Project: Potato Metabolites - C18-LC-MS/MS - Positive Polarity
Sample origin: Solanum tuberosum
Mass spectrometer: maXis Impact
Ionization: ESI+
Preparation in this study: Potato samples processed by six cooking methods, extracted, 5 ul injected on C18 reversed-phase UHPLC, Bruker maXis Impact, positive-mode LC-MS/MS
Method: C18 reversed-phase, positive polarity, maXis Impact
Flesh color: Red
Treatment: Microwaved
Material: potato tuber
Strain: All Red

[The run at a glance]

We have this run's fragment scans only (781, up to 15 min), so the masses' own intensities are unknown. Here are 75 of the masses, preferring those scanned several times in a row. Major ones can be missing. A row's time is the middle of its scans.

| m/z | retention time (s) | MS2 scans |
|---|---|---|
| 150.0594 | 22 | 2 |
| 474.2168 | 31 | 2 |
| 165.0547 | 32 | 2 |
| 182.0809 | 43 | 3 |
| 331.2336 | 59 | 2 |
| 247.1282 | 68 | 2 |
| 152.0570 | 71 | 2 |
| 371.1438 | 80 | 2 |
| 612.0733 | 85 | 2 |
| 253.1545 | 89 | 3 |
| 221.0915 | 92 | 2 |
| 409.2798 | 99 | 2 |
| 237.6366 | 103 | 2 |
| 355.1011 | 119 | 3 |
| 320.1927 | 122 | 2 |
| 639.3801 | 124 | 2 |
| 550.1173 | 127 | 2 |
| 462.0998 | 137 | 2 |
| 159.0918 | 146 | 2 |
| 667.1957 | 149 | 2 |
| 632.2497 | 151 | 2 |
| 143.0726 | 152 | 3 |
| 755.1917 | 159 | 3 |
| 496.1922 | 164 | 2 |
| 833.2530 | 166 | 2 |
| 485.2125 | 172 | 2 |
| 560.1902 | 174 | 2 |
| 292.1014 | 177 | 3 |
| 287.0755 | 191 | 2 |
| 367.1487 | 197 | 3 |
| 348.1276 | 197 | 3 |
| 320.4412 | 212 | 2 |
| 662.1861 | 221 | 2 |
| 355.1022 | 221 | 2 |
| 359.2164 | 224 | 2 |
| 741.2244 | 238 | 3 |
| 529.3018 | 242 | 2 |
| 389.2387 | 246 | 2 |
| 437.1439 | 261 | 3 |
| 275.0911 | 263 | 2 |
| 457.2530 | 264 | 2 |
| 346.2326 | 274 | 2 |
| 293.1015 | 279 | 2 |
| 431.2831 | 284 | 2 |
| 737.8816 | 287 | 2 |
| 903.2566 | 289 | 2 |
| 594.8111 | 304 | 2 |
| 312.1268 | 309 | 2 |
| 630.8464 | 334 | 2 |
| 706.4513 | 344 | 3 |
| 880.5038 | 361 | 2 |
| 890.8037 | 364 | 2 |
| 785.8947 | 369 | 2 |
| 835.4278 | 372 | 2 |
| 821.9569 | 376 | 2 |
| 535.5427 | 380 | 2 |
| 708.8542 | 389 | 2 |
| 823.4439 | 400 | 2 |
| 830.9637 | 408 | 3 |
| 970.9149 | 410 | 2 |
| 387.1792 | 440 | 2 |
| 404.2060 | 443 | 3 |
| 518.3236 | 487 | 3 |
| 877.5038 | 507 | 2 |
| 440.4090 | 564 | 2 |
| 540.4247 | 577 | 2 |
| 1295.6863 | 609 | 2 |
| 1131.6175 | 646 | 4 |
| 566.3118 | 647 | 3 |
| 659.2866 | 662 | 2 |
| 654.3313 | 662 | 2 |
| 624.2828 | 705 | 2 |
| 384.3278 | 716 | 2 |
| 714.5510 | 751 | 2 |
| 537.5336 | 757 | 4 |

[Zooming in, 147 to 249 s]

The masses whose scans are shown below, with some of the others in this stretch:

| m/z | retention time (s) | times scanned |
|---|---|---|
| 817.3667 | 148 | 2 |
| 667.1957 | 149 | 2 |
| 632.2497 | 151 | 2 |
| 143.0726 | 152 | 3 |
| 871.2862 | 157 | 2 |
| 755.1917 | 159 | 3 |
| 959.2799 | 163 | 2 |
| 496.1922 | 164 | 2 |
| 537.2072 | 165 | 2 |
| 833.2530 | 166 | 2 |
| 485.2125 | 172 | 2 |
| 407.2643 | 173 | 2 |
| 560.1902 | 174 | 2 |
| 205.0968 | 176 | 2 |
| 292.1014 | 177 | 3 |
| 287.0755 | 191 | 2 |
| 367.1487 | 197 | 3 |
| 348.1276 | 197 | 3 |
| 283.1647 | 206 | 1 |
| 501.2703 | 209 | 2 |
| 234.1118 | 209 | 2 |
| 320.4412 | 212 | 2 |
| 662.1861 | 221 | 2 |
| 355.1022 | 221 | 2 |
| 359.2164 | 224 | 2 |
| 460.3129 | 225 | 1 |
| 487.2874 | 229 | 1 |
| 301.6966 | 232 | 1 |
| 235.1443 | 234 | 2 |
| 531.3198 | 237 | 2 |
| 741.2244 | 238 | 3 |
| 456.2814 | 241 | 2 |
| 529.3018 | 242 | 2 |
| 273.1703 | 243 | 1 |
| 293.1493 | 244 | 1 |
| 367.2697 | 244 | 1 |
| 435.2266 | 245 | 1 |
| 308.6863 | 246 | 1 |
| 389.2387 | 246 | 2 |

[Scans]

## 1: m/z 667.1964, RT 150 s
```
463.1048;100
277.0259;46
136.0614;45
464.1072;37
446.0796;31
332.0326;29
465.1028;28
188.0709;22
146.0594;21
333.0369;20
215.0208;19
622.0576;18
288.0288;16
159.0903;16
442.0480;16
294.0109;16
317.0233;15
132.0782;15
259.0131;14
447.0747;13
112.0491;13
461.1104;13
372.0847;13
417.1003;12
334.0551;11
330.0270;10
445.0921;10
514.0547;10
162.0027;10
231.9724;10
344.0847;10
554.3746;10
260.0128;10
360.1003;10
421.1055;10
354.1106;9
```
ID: Candidate ion formulas, none certain: C29H35N2O16+, score 0.08. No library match.

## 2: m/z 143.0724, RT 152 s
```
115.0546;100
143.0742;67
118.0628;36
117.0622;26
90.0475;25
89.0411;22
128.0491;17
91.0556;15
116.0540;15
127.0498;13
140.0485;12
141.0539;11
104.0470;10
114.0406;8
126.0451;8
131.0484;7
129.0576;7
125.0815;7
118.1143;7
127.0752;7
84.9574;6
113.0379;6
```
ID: Mass differences fit 3 H2O to 89.0411. Small ions: 128.0491 C9H6N+, 115.0546 C9H7+. Formula: undetermined. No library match.

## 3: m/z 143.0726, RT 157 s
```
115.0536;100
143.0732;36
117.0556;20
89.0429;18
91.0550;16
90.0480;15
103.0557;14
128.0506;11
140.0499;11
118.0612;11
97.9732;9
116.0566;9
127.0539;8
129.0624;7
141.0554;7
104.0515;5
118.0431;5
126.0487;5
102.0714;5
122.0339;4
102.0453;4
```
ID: Small ions: 141.0554 C7H9O3+, 128.0506 C9H6N+, 127.0539 C10H7+, 115.0536 C9H7+, 91.0550 C7H7+. Often a marker: 91.0550 (benzyl or tropylium); isomers are possible. Formula: undetermined. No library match.

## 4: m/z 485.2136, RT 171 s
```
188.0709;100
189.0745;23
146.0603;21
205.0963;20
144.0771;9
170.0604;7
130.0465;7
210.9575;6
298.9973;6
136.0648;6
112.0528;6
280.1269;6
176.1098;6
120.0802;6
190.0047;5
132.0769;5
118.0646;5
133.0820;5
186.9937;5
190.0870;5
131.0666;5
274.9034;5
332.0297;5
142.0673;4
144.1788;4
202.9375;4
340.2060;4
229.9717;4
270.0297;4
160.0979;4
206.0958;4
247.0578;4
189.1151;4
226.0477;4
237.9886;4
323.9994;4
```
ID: Small ions: 118.0646 C8H8N+. Formula: undetermined. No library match.

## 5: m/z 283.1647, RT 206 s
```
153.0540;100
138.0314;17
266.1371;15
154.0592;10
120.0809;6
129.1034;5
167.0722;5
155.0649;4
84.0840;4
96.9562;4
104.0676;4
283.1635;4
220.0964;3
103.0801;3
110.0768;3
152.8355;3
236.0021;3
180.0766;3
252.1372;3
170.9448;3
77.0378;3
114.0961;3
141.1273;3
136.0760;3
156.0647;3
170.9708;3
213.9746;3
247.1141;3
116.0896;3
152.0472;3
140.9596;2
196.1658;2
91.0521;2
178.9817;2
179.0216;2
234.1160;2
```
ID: Ion C14H23N2O4+, likely [M+H]+ of C14H22N2O4; structure open. (p = 0.90). Class: Phenols.
Fragment ions: 138.0314: C7H6O3+•; 153.0540: C8H9O3+; 266.1371: C14H20NO4+ loss of NH3; 283.1635: precursor
Chance of each structure for C14H22N2O4 [M+H]+: COc1c(O)ccc(CCC(=O)NCCCCN)c1O (in silico), p=14%; something else, p=86%

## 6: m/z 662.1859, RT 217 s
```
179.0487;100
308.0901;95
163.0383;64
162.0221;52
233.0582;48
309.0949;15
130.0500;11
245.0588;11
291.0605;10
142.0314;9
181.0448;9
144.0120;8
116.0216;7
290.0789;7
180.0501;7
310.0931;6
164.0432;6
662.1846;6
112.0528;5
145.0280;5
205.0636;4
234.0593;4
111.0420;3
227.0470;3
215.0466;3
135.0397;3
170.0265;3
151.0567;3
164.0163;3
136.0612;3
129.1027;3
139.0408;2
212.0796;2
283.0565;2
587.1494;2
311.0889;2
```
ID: Ion formula C26H36N3O15S+; adduct and structure open. (p = 0.92).
Fragment ions: 130.0500: C5H8NO3+; 142.0314: C6H8NOS+; 144.0120: C5H6NO2S+; 145.0280: C9H5O2+; 162.0221: C5H8NO3S+; 163.0383: C9H7O3+; 181.0448: C4H9N2O6+; 662.1846: precursor

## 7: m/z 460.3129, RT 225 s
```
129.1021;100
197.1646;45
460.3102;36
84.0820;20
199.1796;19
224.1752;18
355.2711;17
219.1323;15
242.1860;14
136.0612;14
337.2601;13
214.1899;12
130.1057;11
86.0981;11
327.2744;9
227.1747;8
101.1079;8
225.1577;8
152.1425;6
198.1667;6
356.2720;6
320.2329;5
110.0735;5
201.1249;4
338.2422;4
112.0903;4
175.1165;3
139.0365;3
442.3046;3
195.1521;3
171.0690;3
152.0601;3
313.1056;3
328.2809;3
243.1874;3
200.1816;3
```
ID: Ion C21H42N5O6+, likely [M+H]+ of C21H41N5O6; structure open. (p = 0.98).
Fragment ions: 101.1079: C5H13N2+; 152.1425: C10H18N+; 197.1646: C11H21N2O+; 199.1796: C11H23N2O+; 214.1899: C11H24N3O+; 224.1752: C12H22N3O+; 227.1747: C12H23N2O2+; 242.1860: C12H24N3O2+; 320.2329: C18H30N3O2+; 327.2744: C17H35N4O2+; 355.2711: C18H35N4O3+; 460.3102: precursor

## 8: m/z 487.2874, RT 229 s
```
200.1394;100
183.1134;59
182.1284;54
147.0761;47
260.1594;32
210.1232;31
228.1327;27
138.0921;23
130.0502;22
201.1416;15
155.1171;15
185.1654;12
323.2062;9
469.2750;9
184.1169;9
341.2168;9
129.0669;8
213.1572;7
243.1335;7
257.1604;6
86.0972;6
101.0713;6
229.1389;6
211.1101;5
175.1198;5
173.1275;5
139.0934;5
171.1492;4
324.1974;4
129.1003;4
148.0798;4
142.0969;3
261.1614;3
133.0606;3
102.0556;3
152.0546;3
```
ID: Ion C21H39N6O7+, likely [M+H]+ of C21H38N6O7; structure open. (p = 0.97).
Fragment ions: 86.0972: C5H12N+; 101.0713: C4H9N2O+; 129.0669: C5H9N2O2+; 130.0502: C5H8NO3+; 138.0921: C8H12NO+; 147.0761: C5H11N2O3+; 155.1171: C8H15N2O+; 171.1492: C9H19N2O+; 173.1275: C8H17N2O2+; 175.1198: C6H15N4O2+; 182.1284: C9H16N3O+; 183.1134: C9H15N2O2+; 185.1654: C10H21N2O+; 200.1394: C9H18N3O2+; 210.1232: C10H16N3O2+; 257.1604: C11H21N4O3+; 260.1594: C11H22N3O4+; 341.2168: C16H29N4O4+; 469.2750: C21H37N6O6+ loss of H2O
Chance of each structure for C21H38N6O7 [M+H]+: CC(C)CC(NC(=O)C(NC(=O)C(N)CCC(N)=O)C(C)C)C(=O)NC(CCC(N)=O)C(=O)O (in silico), p=11%; CCC(C)C(NC(=O)C(NC(=O)C(N)CCC(N)=O)C(C)C)C(=O)NC(CCC(N)=O)C(=O)O (in silico), p=4%; something else, p=85%

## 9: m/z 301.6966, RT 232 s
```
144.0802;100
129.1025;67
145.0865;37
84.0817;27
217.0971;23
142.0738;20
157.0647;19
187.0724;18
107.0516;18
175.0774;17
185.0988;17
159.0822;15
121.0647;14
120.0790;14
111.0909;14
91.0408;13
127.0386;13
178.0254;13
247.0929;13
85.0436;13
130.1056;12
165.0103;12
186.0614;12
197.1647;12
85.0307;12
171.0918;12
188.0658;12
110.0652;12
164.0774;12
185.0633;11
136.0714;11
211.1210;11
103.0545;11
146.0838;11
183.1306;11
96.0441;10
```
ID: Small ions: 84.0817 C5H10N+. Often a marker: 84.0817 (lysine or pipecolate immonium); isomers are possible. Formula: undetermined. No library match.

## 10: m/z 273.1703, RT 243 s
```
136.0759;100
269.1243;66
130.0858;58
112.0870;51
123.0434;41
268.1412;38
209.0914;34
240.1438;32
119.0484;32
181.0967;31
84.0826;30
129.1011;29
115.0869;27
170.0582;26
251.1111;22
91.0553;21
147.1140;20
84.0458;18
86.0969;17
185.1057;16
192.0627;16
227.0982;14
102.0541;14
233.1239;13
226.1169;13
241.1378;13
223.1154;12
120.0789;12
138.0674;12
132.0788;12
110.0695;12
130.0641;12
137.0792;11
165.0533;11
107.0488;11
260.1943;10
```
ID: Small ions: 115.0869 C5H11N2O+, 86.0969 C5H12N+. Often a marker: 86.0969 (leucine or isoleucine immonium); isomers are possible. Formula: undetermined. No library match.

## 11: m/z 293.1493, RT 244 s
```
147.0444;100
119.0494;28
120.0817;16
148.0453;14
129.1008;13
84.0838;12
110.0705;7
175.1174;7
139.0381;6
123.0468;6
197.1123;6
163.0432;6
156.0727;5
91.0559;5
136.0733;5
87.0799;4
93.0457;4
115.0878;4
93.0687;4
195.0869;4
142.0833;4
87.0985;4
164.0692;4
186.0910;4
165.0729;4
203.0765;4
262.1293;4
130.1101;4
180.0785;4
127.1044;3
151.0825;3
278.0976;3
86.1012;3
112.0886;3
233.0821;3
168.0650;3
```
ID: Ion C15H21N2O4+, likely [M+H]+ of C15H20N2O4; structure open. (p = 0.95).
Fragment ions: 87.0799: C5H11O+; 93.0457: C5H5N2+; 119.0494: C8H7O+; 139.0381: C7H7O3+; 147.0444: C9H7O2+
Chance of each structure for C15H20N2O4 [M+H]+: NCCCCC(NC(=O)C=Cc1ccc(O)cc1)C(=O)O (in silico), p=11%; NC(CCCCNC(=O)C=Cc1ccc(O)cc1)C(=O)O (in silico), p=3%; something else, p=86%

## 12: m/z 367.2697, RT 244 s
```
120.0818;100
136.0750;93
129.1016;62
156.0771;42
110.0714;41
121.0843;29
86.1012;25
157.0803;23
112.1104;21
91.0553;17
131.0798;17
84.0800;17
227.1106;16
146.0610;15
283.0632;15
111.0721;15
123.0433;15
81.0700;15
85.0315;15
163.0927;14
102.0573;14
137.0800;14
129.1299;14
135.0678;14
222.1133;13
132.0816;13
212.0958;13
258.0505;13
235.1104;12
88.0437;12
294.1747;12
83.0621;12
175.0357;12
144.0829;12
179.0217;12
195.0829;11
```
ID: Best ion formula, uncertain: C19H35N4O3+. This scan alone may not settle the call. (p = 0.72).
Fragment ions: 81.0700: C6H9+; 84.0800: C5H10N+; 91.0553: C7H7+; 110.0714: C5H8N3+; 123.0433: C7H7O2+; 132.0816: C9H10N+; 135.0678: C8H9NO+•; 136.0750: C8H10NO+; 146.0610: C9H8NO+; 156.0771: C6H10N3O2+; 222.1133: C12H16NO3+
Chance of each structure for C19H34N4O3 [M+H]+: NCCCNCCCCNCCCNC(=O)CCc1ccc(O)c(O)c1, p=25%; something else, p=75%

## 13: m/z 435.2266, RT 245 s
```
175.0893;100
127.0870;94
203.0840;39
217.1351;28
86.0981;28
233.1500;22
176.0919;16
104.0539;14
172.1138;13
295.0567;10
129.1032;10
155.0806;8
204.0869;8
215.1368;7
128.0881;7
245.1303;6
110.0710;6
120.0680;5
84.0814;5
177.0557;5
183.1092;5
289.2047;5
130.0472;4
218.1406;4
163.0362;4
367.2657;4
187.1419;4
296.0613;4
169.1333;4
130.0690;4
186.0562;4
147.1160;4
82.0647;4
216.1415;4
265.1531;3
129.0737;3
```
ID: Ion C18H35N4O6S+, likely [M+H]+ of C18H34N4O6S; structure open. (p = 0.94).
Fragment ions: 84.0814: C5H10N+; 104.0539: C4H10NS+; 110.0710: C5H8N3+; 127.0870: C6H11N2O+; 130.0690: C6H12NS+; 155.0806: C7H11N2O2+; 169.1333: C9H17N2O+; 175.0893: C7H15N2OS+; 177.0557: C10H9O3+; 183.1092: C4H15N4O4+; 203.0840: C8H15N2O2S+; 233.1500: C10H21N2O4+; 245.1303: C11H21N2O2S+; 289.2047: C13H29N4OS+
Chance of each structure for C18H34N4O6S [M+H]+: CSCCC(NC(=O)C(C)N)C(=O)NC(CC(C)C)C(=O)NC(C(=O)O)C(C)O (in silico), p=9%; CCC(C)C(NC(=O)C(CCSC)NC(=O)C(C)N)C(=O)NC(C(=O)O)C(C)O (in silico), p=4%; something else, p=87%

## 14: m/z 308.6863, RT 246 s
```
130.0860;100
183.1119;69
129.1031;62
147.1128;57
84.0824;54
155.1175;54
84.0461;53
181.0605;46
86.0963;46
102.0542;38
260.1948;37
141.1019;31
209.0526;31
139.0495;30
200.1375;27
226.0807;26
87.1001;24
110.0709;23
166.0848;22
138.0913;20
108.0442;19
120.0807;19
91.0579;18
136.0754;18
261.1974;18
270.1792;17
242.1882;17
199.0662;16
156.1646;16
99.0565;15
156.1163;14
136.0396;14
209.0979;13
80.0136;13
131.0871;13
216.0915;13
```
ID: Small ions: 102.0542 C4H8NO2+, 86.0963 C5H12N+, 80.0136 C4H2NO+. Often a marker: 86.0963 (leucine or isoleucine immonium); isomers are possible. Formula: undetermined. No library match.

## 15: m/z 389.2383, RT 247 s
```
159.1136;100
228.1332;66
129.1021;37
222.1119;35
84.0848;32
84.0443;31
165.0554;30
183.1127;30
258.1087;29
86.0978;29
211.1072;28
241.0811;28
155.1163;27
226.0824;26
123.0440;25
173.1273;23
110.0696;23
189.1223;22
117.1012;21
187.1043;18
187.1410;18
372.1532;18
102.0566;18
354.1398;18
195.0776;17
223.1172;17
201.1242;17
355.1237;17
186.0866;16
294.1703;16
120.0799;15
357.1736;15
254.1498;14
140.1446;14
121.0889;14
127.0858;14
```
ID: Ion C17H33N4O6+, likely [M+H]+ of C17H32N4O6; structure open. This scan alone may not settle the call. (p = 0.76).
Fragment ions: 84.0443: C4H6NO+; 117.1012: C5H13N2O+; 121.0889: C8H11N+•; 123.0440: C7H7O2+; 127.0858: C6H11N2O+; 159.1136: C7H15N2O2+; 165.0554: C9H9O3+; 173.1273: C8H17N2O2+; 183.1127: C9H15N2O2+; 186.0866: C7H12N3O3+; 189.1223: C8H17N2O3+; 195.0776: C9H11N2O3+; 201.1242: C9H17N2O3+; 211.1072: C10H15N2O3+; 226.0824: C11H14O5+•; 228.1332: C10H18N3O3+; 254.1498: C12H20N3O3+; 258.1087: C10H16N3O5+; 294.1703: C16H24NO4+
Chance of each structure for C17H32N4O6 [M+H]+: CCC(C)C(NC(=O)C(N)CO)C(=O)NC(C(=O)NC(C)C(=O)O)C(C)C, p=8%; CC(C)CC(N)C(=O)NC(CO)C(=O)NC(C(=O)NC(C)C(=O)O)C(C)C (in silico), p=4%; something else, p=88%

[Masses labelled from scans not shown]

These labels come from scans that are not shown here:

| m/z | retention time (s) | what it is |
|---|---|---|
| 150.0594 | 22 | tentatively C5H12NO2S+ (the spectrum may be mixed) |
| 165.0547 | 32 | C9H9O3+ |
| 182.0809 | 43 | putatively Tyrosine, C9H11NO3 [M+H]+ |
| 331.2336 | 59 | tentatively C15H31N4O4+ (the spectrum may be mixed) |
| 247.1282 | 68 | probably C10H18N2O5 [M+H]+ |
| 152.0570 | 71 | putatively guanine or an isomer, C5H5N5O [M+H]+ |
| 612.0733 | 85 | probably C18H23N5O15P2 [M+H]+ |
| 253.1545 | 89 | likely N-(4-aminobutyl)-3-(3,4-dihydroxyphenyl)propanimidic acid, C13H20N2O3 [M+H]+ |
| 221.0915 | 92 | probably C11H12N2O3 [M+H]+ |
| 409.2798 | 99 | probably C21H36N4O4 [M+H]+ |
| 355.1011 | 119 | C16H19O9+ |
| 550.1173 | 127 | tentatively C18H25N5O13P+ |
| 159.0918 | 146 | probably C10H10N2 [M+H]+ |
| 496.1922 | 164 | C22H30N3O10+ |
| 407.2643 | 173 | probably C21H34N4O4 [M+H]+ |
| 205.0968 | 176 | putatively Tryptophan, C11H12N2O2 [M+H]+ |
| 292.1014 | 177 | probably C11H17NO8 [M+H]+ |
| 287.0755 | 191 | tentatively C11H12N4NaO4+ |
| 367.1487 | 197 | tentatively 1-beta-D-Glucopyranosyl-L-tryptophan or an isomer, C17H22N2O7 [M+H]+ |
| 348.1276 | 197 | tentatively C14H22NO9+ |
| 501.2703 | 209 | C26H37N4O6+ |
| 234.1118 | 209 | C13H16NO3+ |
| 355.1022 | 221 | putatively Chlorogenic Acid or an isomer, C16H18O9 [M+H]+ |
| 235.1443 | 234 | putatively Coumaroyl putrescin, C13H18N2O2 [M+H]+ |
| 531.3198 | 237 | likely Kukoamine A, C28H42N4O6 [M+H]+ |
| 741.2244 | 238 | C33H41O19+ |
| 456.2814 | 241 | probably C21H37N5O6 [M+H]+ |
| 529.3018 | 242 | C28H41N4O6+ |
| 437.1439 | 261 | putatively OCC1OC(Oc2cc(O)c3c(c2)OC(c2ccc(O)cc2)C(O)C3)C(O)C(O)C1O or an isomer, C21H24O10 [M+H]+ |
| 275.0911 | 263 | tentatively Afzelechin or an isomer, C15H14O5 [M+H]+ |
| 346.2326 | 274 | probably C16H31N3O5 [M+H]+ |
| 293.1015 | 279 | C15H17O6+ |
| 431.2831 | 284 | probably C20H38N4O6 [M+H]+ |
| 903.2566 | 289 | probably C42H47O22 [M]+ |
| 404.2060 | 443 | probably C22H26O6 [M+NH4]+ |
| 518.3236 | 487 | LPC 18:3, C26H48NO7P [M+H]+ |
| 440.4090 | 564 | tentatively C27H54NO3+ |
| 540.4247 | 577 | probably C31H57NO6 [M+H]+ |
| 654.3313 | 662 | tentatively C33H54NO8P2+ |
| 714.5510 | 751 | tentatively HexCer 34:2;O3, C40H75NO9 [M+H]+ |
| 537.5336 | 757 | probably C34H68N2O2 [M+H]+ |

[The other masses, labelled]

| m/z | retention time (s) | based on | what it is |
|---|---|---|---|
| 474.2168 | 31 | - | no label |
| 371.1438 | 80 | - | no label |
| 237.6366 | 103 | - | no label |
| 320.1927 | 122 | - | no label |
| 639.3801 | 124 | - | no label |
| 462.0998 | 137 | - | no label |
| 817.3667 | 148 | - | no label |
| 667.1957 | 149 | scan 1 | no label |
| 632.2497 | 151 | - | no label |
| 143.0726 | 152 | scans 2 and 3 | no label |
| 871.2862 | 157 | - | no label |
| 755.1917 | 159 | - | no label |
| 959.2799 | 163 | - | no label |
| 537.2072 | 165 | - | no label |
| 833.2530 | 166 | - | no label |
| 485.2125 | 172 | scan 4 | no label |
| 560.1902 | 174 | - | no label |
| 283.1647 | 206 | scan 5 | probably C14H22N2O4 [M+H]+ |
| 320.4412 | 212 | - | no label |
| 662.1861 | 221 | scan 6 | C26H36N3O15S+ |
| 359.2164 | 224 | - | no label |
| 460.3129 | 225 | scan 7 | probably C21H41N5O6 [M+H]+ |
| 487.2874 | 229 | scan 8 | probably C21H38N6O7 [M+H]+ |
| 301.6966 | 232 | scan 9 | no label |
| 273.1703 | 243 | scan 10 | no label |
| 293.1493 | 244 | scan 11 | probably C15H20N2O4 [M+H]+ |
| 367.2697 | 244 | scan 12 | tentatively C19H35N4O3+ |
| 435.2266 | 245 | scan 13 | probably C18H34N4O6S [M+H]+ |
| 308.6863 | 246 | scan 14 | no label |
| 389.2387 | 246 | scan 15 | probably C17H32N4O6 [M+H]+ |
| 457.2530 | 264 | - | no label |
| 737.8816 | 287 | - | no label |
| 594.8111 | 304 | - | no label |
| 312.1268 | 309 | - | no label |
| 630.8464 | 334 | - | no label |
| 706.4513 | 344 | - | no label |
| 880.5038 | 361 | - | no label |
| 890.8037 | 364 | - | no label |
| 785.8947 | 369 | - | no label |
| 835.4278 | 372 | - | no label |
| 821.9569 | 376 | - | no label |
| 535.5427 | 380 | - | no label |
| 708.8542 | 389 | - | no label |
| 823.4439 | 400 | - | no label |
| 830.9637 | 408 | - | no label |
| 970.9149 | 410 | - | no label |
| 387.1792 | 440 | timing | probably [M+H]+ of the molecule that gives 404.2060 (C22H26O6) |
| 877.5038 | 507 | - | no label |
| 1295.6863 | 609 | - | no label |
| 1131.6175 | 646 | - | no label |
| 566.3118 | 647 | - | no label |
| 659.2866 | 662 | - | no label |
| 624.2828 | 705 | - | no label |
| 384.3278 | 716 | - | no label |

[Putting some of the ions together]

- At 443 s, 2 masses probably come from one molecule, C22H26O6: 404.2060 [M+NH4]+ and 387.1792 [M+H]+.